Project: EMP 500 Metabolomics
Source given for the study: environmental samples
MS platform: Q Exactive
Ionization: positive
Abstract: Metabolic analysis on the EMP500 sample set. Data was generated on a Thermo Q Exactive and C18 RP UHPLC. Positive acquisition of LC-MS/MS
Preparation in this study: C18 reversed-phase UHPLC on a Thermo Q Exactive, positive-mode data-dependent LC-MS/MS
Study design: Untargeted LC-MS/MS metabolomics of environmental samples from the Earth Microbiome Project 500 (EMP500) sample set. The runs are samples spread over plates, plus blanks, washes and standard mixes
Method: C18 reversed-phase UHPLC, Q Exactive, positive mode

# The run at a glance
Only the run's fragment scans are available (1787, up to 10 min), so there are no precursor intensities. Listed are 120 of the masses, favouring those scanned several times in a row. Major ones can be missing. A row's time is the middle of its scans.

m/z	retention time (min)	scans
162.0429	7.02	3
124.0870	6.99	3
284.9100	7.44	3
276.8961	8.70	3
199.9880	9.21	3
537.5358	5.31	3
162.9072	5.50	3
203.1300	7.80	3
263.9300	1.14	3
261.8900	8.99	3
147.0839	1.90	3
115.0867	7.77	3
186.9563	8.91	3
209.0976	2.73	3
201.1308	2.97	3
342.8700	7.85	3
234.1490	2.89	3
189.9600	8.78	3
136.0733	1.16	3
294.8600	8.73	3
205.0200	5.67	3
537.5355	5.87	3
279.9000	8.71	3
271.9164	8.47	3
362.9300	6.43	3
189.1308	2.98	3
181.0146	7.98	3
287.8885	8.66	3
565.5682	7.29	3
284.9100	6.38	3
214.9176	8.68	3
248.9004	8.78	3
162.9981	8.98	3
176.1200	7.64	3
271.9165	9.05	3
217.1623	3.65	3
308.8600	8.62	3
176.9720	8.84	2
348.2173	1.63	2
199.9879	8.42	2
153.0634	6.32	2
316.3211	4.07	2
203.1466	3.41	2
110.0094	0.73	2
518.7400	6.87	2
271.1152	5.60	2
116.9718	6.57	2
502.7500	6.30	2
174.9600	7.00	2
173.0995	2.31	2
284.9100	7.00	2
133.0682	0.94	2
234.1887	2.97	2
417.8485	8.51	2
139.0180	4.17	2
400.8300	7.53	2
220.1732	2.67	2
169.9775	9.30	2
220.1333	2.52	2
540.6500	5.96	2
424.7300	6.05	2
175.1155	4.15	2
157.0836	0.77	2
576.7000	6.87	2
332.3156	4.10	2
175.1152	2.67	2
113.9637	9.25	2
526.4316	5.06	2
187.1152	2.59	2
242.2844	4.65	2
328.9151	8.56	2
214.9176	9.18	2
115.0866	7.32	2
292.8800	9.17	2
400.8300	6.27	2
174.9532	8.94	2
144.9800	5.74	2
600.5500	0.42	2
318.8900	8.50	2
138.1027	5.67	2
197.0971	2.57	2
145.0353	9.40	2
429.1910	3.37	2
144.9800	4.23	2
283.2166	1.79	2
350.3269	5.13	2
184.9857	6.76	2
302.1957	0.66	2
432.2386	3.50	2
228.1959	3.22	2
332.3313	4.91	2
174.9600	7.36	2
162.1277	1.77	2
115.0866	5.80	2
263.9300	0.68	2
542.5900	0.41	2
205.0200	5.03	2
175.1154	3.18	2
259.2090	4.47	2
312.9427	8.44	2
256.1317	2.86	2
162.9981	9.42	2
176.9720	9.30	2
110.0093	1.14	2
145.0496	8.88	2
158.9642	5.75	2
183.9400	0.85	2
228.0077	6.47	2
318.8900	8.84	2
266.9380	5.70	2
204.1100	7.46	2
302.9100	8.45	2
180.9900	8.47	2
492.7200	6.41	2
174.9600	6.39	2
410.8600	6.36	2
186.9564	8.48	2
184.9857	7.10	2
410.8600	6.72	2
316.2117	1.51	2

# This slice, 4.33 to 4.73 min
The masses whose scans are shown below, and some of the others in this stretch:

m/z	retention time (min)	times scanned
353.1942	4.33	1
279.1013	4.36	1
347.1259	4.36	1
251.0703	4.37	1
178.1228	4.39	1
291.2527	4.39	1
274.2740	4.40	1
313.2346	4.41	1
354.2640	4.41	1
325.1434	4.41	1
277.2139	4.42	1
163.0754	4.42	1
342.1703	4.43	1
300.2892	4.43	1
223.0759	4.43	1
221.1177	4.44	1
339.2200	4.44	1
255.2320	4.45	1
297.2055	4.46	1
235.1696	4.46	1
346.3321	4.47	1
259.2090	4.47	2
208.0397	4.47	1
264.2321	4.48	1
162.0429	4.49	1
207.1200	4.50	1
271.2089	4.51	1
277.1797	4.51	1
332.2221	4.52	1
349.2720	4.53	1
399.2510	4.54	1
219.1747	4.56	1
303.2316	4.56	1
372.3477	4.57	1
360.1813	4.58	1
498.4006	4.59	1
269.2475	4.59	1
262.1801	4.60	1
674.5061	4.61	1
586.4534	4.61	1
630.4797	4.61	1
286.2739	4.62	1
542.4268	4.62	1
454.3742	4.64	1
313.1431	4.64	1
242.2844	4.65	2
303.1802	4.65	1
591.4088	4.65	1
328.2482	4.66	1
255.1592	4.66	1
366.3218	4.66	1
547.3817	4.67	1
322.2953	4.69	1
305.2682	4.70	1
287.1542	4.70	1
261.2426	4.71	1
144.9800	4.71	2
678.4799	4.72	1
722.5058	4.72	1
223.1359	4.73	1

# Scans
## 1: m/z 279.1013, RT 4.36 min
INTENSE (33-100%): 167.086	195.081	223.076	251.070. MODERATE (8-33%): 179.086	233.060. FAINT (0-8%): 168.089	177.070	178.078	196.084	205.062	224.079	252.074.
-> Likely formula C18H14O3 ([M+H]+, ion C18H15O3+). Confidence 0.97.
Peak assignments: 167.086 = C13H11+; 177.070 = C14H9+; 179.086 = C14H11+; 195.081 = C14H11O+ loss of C4H4O2; 223.076 = C15H11O2+ loss of C3H4O; 233.060 = C16H9O2+ loss of C2H6O; 251.070 = C16H11O3+ loss of C2H4
Chance of each structure for C18H14O3 [M+H]+: 2-ethoxy-3-phenylnaphthalene-1,4-dione, CCOC1=C(c2ccccc2)C(=O)c2ccccc2C1=O, p=0.34; 2-ethoxy-6-phenylnaphthalene-1,4-dione, CCOC1=CC(=O)c2cc(-c3ccccc3)ccc2C1=O, p=0.12; 2-(4-ethoxyphenyl)naphthalene-1,4-dione, CCOc1ccc(C2=CC(=O)c3ccccc3C2=O)cc1, p=0.05; 2-ethoxy-5-phenylnaphthalene-1,4-dione, CCOC1=CC(=O)c2c(cccc2-c2ccccc2)C1=O, p=0.03; something else, p=0.46

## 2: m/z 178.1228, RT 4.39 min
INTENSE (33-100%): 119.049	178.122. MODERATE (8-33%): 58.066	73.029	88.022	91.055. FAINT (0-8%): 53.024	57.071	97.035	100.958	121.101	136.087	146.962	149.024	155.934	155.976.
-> Composition C11H16NO+; not identified further. Confidence 1.00.
Peak assignments: 57.071 = C4H9+; 58.066 = C3H8N+; 91.055 = C7H7+ loss of C4H9NO; 119.049 = C8H7O+ loss of C3H9N; 121.101 = C9H13+ loss of C2H3NO; 178.122 = precursor
Chance of each structure for C11H16NO [M]+: trimethyl(phenacyl)azanium, C[N+](C)(C)CC(=O)c1ccccc1, p=0.40; (2-formylphenyl)methyl-trimethylazanium, C[N+](C)(C)Cc1ccccc1C=O, p=0.14; (3-formylphenyl)methyl-trimethylazanium, C[N+](C)(C)Cc1cccc(C=O)c1, p=0.10; (4-formylphenyl)methyl-trimethylazanium, C[N+](C)(C)Cc1ccc(C=O)cc1, p=0.03; something else, p=0.33

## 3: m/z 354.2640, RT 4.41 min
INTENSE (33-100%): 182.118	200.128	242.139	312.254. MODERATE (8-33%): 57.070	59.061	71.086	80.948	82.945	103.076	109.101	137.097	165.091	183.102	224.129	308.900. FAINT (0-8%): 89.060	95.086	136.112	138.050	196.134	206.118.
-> Composition C20H36NO4+; not identified further. Confidence 1.00.
Peak assignments: 57.070 = C4H9+; 71.086 = C5H11+; 95.086 = C7H11+; 103.076 = C5H11O2+; 109.101 = C8H13+; 136.112 = C9H14N+; 137.097 = C9H13O+; 165.091 = C10H13O2+; 182.118 = C10H16NO2+; 183.102 = C10H15O3+; 196.134 = C11H18NO2+; 200.128 = C10H18NO3+; 224.129 = C12H18NO3+; 242.139 = C12H20NO4+; 312.254 = C18H34NO3+ loss of C2H2O

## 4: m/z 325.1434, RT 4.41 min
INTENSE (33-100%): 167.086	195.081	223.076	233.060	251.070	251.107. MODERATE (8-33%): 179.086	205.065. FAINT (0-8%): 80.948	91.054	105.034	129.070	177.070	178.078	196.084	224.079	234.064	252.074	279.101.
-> Likely formula C20H20O4 ([M+H]+, ion C20H21O4+). Confidence 0.98.
Peak assignments: 105.034 = C7H5O+; 129.070 = C10H9+; 167.086 = C13H11+; 179.086 = C14H11+; 195.081 = C14H11O+; 205.065 = C15H9O+; 223.076 = C15H11O2+; 251.070 = C16H11O3+ loss of C4H10O; 251.107 = C17H15O2+ loss of C3H6O2; 279.101 = C18H15O3+ loss of C2H6O
Chance of each structure for C20H20O4 [M+H]+: diethyl (E)-2,3-diphenylbut-2-enedioate, CCOC(=O)C(=C(C(=O)OCC)c1ccccc1)c1ccccc1, p=0.34; something else, p=0.66

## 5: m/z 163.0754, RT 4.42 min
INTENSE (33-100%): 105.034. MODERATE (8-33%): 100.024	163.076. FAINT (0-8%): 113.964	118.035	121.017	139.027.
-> Composition C10H11O2+; not identified further. Confidence 0.94.
Peak assignments: 105.034 = C7H5O+ loss of C3H6O; 163.076 = precursor
Chance of each structure: 3-hydroxypropyl benzoate, O=C(OCCCO)c1ccccc1 as [M+H-H2O]+, p=0.05; Benzoylacetone, CC(=O)CC(=O)c1ccccc1 as [M+H]+, p=0.05; Allyl benzoate, C=CCOC(=O)c1ccccc1 as [M+H]+, p=0.04; something else, p=0.86

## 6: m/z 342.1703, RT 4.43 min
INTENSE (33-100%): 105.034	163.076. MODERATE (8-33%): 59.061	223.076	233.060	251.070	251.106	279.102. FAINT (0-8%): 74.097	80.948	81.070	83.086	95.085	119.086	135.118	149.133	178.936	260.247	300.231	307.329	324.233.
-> Comes out with scan 4, and the two masses fit one molecule, C20H20O4, as [M+H]+ there and [M+NH4]+ here. That would make the ion C20H24NO4+.
Peak assignments: 81.070 = C6H9+; 95.085 = C7H11+; 105.034 = C7H5O+; 149.133 = C11H17+; 163.076 = C10H11O2+; 223.076 = C15H11O2+; 251.106 = C17H15O2+ loss of C3H9NO2; 279.102 = C18H15O3+

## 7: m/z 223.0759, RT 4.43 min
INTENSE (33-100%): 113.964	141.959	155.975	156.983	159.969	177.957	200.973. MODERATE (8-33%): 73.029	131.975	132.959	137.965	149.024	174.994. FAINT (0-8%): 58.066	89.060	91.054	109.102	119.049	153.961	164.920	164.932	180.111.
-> Ion formula probably C15H11O2+. May be an in-source fragment. Some main peaks are unassigned, so the spectrum may be mixed.

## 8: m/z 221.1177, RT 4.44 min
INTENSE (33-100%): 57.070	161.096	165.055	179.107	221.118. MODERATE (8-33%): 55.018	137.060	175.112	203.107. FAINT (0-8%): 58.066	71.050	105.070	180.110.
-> Composition C13H17O3+; not identified further. Confidence 1.00.
Peak assignments: 55.018 = C3H3O+; 57.070 = C4H9+; 71.050 = C4H7O+; 137.060 = C8H9O2+ loss of C5H8O; 161.096 = C11H13O+ loss of C2H4O2; 165.055 = C9H9O3+ loss of C4H8; 175.112 = C12H15O+ loss of CH2O2; 179.107 = C11H15O2+ loss of C2H2O; 203.107 = C13H15O2+ loss of H2O; 221.118 = precursor

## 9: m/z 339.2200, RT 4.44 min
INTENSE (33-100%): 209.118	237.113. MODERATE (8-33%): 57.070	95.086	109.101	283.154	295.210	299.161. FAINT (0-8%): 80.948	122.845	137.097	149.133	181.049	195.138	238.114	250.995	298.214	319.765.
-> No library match. No confident formula. Fragments with one fitting formula: 149.133 C11H17+, 137.097 C9H13O+, 109.101 C8H13+, 95.086 C7H11+, 57.070 C4H9+.

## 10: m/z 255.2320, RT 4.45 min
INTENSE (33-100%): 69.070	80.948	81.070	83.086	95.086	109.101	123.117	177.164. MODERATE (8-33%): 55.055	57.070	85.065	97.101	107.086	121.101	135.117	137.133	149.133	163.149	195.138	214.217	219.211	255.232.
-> Composition C16H31O2+; not identified further. Confidence 1.00.
Peak assignments: 55.055 = C4H7+; 57.070 = C4H9+; 69.070 = C5H9+; 81.070 = C6H9+; 83.086 = C6H11+; 85.065 = C5H9O+; 95.086 = C7H11+; 97.101 = C7H13+; 107.086 = C8H11+; 109.101 = C8H13+; 121.101 = C9H13+; 123.117 = C9H15+; 135.117 = C10H15+; 137.133 = C10H17+; 177.164 = C13H21+; 219.211 = C16H27+ loss of 2 H2O; 255.232 = precursor

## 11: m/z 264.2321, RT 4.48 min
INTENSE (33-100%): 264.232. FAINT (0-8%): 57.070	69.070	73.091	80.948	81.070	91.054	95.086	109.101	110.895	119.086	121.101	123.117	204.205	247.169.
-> Ion formula probably C17H30NO+.

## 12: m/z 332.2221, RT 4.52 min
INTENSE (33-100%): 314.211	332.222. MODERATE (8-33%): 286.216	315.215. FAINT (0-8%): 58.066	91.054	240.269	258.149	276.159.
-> Ion formula probably C20H30NO3+. Confidence 0.83.
Peak assignments: 91.054 = C7H7+; 258.149 = C16H20NO2+ loss of C4H10O; 286.216 = C19H28NO+ loss of CH2O2; 314.211 = C20H28NO2+ loss of H2O; 332.222 = precursor

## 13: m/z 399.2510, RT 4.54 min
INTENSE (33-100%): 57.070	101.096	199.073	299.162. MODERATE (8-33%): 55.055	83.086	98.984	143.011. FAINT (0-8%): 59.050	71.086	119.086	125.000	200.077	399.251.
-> C18H39O7P, seen as [M+H]+; assigned to Tri(butoxyethyl)phosphate, CCCCOCCOP(=O)(OCCOCCCC)OCCOCCCC. Confidence 0.97. Class: Organic phosphoric acids and derivatives.
Peak assignments: 55.055 = C4H7+; 57.070 = C4H9+ (*CCCC); 59.050 = C3H7O+; 83.086 = C6H11+; 98.984 = H4O4P+; 101.096 = C6H13O+ (*CCOCCCC); 125.000 = C2H6O4P+; 143.011 = C2H8O5P+; 199.073 = C6H16O5P+; 299.162 = C12H28O6P+ (*OP(=O)(OCCOCCCC)OCCOCCCC); 399.251 = precursor
Chance of each structure for C18H39O7P [M+H]+: Tri(butoxyethyl)phosphate, CCCCOCCOP(=O)(OCCOCCCC)OCCOCCCC, p=0.97; something else, p=0.03

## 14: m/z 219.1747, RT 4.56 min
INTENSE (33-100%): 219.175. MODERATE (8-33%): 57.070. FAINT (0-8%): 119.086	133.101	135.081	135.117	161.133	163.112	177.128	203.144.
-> Composition C15H23O+; not identified further. Confidence 1.00.
Peak assignments: 57.070 = C4H9+; 119.086 = C9H11+; 133.101 = C10H13+ loss of C5H10O; 135.081 = C9H11O+ loss of C6H12; 135.117 = C10H15+ loss of C5H8O; 161.133 = C12H17+ loss of C3H6O; 163.112 = C11H15O+ loss of C4H8; 177.128 = C12H17O+ loss of C3H6; 203.144 = C14H19O+ loss of CH4; 219.175 = precursor

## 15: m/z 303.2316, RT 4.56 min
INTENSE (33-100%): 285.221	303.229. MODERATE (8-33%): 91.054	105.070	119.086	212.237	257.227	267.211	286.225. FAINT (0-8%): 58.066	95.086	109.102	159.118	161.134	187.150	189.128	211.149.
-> Composition C20H31O2+; not identified further. Confidence 1.00.
Peak assignments: 91.054 = C7H7+; 95.086 = C7H11+; 105.070 = C8H9+; 109.102 = C8H13+; 119.086 = C9H11+; 161.134 = C12H17+; 257.227 = C19H29+ loss of CH2O2; 267.211 = C20H27+ loss of 2 H2O; 285.221 = C20H29O+ loss of H2O; 303.229 = precursor

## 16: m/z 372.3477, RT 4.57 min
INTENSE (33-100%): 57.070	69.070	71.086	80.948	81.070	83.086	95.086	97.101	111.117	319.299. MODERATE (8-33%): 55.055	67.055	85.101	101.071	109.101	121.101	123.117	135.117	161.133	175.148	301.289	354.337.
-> Composition C22H46NO3+; not identified further. Confidence 0.99.
Peak assignments: 55.055 = C4H7+; 57.070 = C4H9+; 67.055 = C5H7+; 69.070 = C5H9+; 71.086 = C5H11+; 81.070 = C6H9+; 83.086 = C6H11+; 85.101 = C6H13+; 95.086 = C7H11+; 97.101 = C7H13+; 109.101 = C8H13+; 111.117 = C8H15+; 121.101 = C9H13+; 123.117 = C9H15+; 135.117 = C10H15+; 161.133 = C12H17+; 175.148 = C13H19+; 301.289 = C22H37+; 319.299 = C22H39O+ loss of 2 H2O + NH3; 354.337 = C22H44NO2+ loss of H2O

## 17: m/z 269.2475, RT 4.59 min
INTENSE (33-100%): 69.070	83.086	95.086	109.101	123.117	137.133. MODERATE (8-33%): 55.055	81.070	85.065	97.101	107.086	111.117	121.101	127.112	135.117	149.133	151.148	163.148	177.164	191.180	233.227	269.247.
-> Composition C17H33O2+; not identified further. Confidence 1.00.
Peak assignments: 55.055 = C4H7+; 69.070 = C5H9+; 81.070 = C6H9+; 83.086 = C6H11+; 85.065 = C5H9O+; 95.086 = C7H11+; 97.101 = C7H13+; 107.086 = C8H11+; 109.101 = C8H13+; 111.117 = C8H15+; 121.101 = C9H13+; 123.117 = C9H15+; 127.112 = C8H15O+; 135.117 = C10H15+; 137.133 = C10H17+; 151.148 = C11H19+; 191.180 = C14H23+; 233.227 = C17H29+ loss of 2 H2O; 269.247 = precursor

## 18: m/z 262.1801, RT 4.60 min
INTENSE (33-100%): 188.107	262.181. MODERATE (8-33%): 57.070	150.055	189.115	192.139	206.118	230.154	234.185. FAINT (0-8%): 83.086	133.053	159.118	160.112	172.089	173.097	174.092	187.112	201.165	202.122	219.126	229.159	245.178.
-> Composition C16H24NO2+; not identified further. Confidence 0.95.
Peak assignments: 57.070 = C4H9+; 83.086 = C6H11+; 133.053 = C8H7NO+•; 150.055 = C8H8NO2+; 159.118 = C12H15+; 160.112 = C11H14N+; 172.089 = C12H12O+•; 173.097 = C12H13O+ loss of C4H11NO; 174.092 = C11H12NO+ loss of C5H12O; 187.112 = C13H15O+ loss of C3H9NO; 188.107 = C12H14NO+ loss of C4H10O; 189.115 = C12H15NO+•; 192.139 = C12H18NO+ loss of C4H6O; 202.122 = C13H16NO+ loss of C3H8O; 206.118 = C12H16NO2+ loss of C4H8; 219.126 = C13H17NO2+•; 230.154 = C15H20NO+ loss of CH4O; 234.185 = C15H24NO+ loss of CO; 245.178 = C16H23NO+•; 262.181 = precursor

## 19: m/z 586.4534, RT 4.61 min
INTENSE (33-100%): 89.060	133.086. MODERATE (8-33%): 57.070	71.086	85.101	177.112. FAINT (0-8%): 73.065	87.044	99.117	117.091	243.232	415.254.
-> Tentatively CCCCCCCCCCCOCCOCCOCCOCCOCCOCCOCCOCCOCCO or a related isomer (C29H60O10, [M+NH4]+). Confidence 0.62. Class: Organooxygen compounds.
Peak assignments: 57.070 = C4H9+; 71.086 = C5H11+; 73.065 = C4H9O+; 85.101 = C6H13+; 87.044 = C4H7O2+; 89.060 = C4H9O2+; 117.091 = C6H13O2+; 133.086 = C6H13O3+; 177.112 = C8H17O4+; 243.232 = C15H31O2+

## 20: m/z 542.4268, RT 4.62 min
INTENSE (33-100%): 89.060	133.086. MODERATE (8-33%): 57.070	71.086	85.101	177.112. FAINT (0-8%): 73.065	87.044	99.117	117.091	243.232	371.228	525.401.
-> Tentatively CCCCCCCCCCCOCCOCCOCCOCCOCCOCCOCCOCCO or a related isomer (C27H56O9, [M+NH4]+). Confidence 0.61. Class: Organooxygen compounds.
Peak assignments: 57.070 = C4H9+; 71.086 = C5H11+; 73.065 = C4H9O+; 85.101 = C6H13+; 87.044 = C4H7O2+; 89.060 = C4H9O2+; 117.091 = C6H13O2+; 133.086 = C6H13O3+; 177.112 = C8H17O4+; 243.232 = C15H31O2+; 371.228 = C16H35O9+

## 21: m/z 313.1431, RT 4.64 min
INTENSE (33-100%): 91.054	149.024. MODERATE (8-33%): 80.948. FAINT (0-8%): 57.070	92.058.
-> [M+H]+ of C19H20O4: Benzyl butyl phthalate, CCCCOC(=O)c1ccccc1C(=O)OCc1ccccc1, or an isomer much like it. Confidence 0.93. Class: Benzene and substituted derivatives.
Peak assignments: 91.054 = C7H7+; 149.024 = C8H5O3+

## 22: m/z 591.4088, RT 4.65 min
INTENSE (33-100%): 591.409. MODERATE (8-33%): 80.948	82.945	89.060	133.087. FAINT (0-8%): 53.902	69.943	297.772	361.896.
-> Appears at about the same time as scan 19, and together they fit one molecule, C29H60O10, as [M+NH4]+ there and [M+Na]+ here. The ion is then C29H60NaO10+.

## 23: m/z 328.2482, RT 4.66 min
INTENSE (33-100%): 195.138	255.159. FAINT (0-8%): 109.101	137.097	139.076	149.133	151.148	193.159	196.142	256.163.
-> Likely formula C18H30O4 ([M+NH4]+, ion C18H34NO4+). Confidence 0.96.
Peak assignments: 109.101 = C8H13+; 195.138 = C12H19O2+; 255.159 = C14H23O4+ loss of C4H11N

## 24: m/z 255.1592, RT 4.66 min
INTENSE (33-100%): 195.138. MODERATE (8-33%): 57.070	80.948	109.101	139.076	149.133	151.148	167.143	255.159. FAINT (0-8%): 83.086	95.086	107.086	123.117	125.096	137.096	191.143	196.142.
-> Likely formula C14H22O4 ([M+H]+, ion C14H23O4+). Confidence 0.90.
Peak assignments: 57.070 = C4H9+; 95.086 = C7H11+; 109.101 = C8H13+; 137.096 = C9H13O+; 139.076 = C8H11O2+; 149.133 = C11H17+; 151.148 = C11H19+; 167.143 = C11H19O+ loss of C3H4O3; 191.143 = C13H19O+ loss of CH2O2 + H2O; 195.138 = C12H19O2+ loss of C2H4O2; 255.159 = precursor

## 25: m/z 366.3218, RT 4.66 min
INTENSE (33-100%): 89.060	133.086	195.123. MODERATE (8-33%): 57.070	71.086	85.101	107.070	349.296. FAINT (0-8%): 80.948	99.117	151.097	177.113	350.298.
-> Likely formula C19H40O5 ([M+NH4]+, ion C19H44NO5+). Confidence 0.97. Class: Organooxygen compounds.
Peak assignments: 57.070 = C4H9+; 71.086 = C5H11+; 85.101 = C6H13+; 107.070 = C4H11O3+; 151.097 = C6H15O4+; 195.123 = C8H19O5+; 349.296 = C19H41O5+ loss of NH3
Chance of each structure for C19H40O5 [M+NH4]+: 2-[2-[2-(2-undecoxyethoxy)ethoxy]ethoxy]ethanol, CCCCCCCCCCCOCCOCCOCCOCCO, p=0.49; something else, p=0.51

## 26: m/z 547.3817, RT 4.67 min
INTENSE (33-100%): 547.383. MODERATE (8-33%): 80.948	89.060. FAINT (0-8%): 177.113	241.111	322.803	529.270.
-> Elutes with scan 20, and together they fit one molecule, C27H56O9, as [M+NH4]+ there and [M+Na]+ here. That would make the ion C27H56NaO9+.

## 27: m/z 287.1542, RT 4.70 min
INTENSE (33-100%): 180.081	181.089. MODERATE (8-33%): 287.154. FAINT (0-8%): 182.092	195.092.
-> Likely formula C20H18N2 ([M+H]+, ion C20H19N2+). Confidence 0.72.
Peak assignments: 180.081 = C13H10N+; 181.089 = C13H11N+•; 287.154 = precursor

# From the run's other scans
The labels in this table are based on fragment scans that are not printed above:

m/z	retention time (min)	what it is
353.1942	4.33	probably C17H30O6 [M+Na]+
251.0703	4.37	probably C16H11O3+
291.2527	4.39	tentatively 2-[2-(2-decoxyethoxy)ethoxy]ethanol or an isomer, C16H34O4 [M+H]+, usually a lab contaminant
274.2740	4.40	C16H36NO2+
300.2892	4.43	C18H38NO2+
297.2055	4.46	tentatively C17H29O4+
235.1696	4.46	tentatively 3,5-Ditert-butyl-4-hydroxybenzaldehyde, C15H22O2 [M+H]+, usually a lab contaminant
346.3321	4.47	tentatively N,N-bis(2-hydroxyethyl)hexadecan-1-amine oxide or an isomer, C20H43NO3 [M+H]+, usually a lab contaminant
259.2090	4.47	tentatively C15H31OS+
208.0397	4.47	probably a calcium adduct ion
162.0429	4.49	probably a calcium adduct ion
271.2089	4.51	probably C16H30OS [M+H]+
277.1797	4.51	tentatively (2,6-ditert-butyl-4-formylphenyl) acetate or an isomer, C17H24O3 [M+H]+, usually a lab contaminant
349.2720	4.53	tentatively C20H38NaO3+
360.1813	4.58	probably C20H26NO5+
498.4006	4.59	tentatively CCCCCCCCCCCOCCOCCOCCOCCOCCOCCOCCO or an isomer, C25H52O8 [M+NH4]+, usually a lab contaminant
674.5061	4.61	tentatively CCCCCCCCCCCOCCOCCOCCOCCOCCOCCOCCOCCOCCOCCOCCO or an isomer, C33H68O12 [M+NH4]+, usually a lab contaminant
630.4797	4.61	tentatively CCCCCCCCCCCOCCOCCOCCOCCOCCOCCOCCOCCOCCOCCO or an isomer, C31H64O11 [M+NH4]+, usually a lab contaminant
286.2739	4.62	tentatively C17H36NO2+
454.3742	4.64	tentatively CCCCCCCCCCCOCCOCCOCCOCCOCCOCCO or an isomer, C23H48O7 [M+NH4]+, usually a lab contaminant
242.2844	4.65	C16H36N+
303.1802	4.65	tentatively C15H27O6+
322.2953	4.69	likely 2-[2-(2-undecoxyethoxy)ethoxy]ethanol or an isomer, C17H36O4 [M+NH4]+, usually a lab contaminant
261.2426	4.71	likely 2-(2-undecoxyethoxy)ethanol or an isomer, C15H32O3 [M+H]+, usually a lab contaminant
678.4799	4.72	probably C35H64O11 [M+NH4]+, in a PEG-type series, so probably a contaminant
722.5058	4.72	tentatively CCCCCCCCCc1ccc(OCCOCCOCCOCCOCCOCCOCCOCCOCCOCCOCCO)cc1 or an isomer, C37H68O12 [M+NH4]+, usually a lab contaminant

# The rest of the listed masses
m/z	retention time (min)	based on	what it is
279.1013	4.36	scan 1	probably C18H14O3 [M+H]+
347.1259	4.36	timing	probably [M+Na]+ of the molecule that gives 325.1434 (C20H20O4)
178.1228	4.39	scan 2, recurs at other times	C11H16NO+ (perhaps background, or a peak's tail)
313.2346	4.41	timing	probably [M+Na]+ of the molecule that gives 291.2527 (tentatively 2-[2-(2-decoxyethoxy)ethoxy]ethanol or an isomer), usually a lab contaminant
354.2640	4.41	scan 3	C20H36NO4+
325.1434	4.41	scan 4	probably C20H20O4 [M+H]+
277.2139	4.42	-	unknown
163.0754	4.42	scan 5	C10H11O2+
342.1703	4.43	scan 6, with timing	probably [M+NH4]+ of the molecule that gives 325.1434 (C20H20O4)
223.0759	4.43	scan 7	tentatively C15H11O2+ (the spectrum may be mixed)
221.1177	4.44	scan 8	C13H17O3+
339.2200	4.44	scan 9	unknown
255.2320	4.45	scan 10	C16H31O2+
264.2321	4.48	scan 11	tentatively C17H30NO+
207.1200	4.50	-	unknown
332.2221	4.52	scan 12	tentatively C20H30NO3+
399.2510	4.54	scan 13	Tri(butoxyethyl)phosphate, C18H39O7P [M+H]+, usually a lab contaminant
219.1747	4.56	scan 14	C15H23O+
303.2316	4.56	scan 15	C20H31O2+
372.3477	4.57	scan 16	C22H46NO3+
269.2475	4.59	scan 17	C17H33O2+
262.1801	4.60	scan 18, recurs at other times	C16H24NO2+ (perhaps background, or a peak's tail)
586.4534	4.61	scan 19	tentatively CCCCCCCCCCCOCCOCCOCCOCCOCCOCCOCCOCCOCCO or an isomer, C29H60O10 [M+NH4]+, usually a lab contaminant
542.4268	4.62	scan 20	tentatively CCCCCCCCCCCOCCOCCOCCOCCOCCOCCOCCOCCO or an isomer, C27H56O9 [M+NH4]+, usually a lab contaminant
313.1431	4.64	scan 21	Benzyl butyl phthalate or an isomer, C19H20O4 [M+H]+, usually a lab contaminant
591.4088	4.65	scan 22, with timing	probably [M+Na]+ of the molecule that gives 586.4534 (tentatively CCCCCCCCCCCOCCOCCOCCOCCOCCOCCOCCOCCOCCO or an isomer), usually a lab contaminant
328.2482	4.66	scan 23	probably C18H30O4 [M+NH4]+
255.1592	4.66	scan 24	probably C14H22O4 [M+H]+
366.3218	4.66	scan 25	probably C19H40O5 [M+NH4]+, in a PEG-type series, so probably a contaminant
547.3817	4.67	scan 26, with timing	probably [M+Na]+ of the molecule that gives 542.4268 (tentatively CCCCCCCCCCCOCCOCCOCCOCCOCCOCCOCCOCCO or an isomer), usually a lab contaminant
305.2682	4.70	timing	probably [M+H]+ of the molecule that gives 322.2953 (likely 2-[2-(2-undecoxyethoxy)ethoxy]ethanol or an isomer), usually a lab contaminant
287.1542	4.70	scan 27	probably C20H18N2 [M+H]+
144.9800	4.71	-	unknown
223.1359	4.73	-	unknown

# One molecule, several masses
- At 4.39 min, 2 masses probably come from one molecule, tentatively 2-[2-(2-decoxyethoxy)ethoxy]ethanol or an isomer (C16H34O4), usually a lab contaminant: 291.2527 [M+H]+ and 313.2346 [M+Na]+.
- At 4.41 min, 3 masses probably come from one molecule, C20H20O4: 325.1434 [M+H]+, 347.1259 [M+Na]+ and 342.1703 [M+NH4]+.
- At 4.61 min, 2 masses probably come from one molecule, tentatively CCCCCCCCCCCOCCOCCOCCOCCOCCOCCOCCOCCOCCO or an isomer (C29H60O10), usually a lab contaminant: 586.4534 [M+NH4]+ and 591.4088 [M+Na]+.
- At 4.62 min, 2 masses probably come from one molecule, tentatively CCCCCCCCCCCOCCOCCOCCOCCOCCOCCOCCOCCO or an isomer (C27H56O9), usually a lab contaminant: 542.4268 [M+NH4]+ and 547.3817 [M+Na]+.
- At 4.69 min, 2 masses probably come from one molecule, likely 2-[2-(2-undecoxyethoxy)ethoxy]ethanol or an isomer (C17H36O4), usually a lab contaminant: 322.2953 [M+NH4]+ and 305.2682 [M+H]+.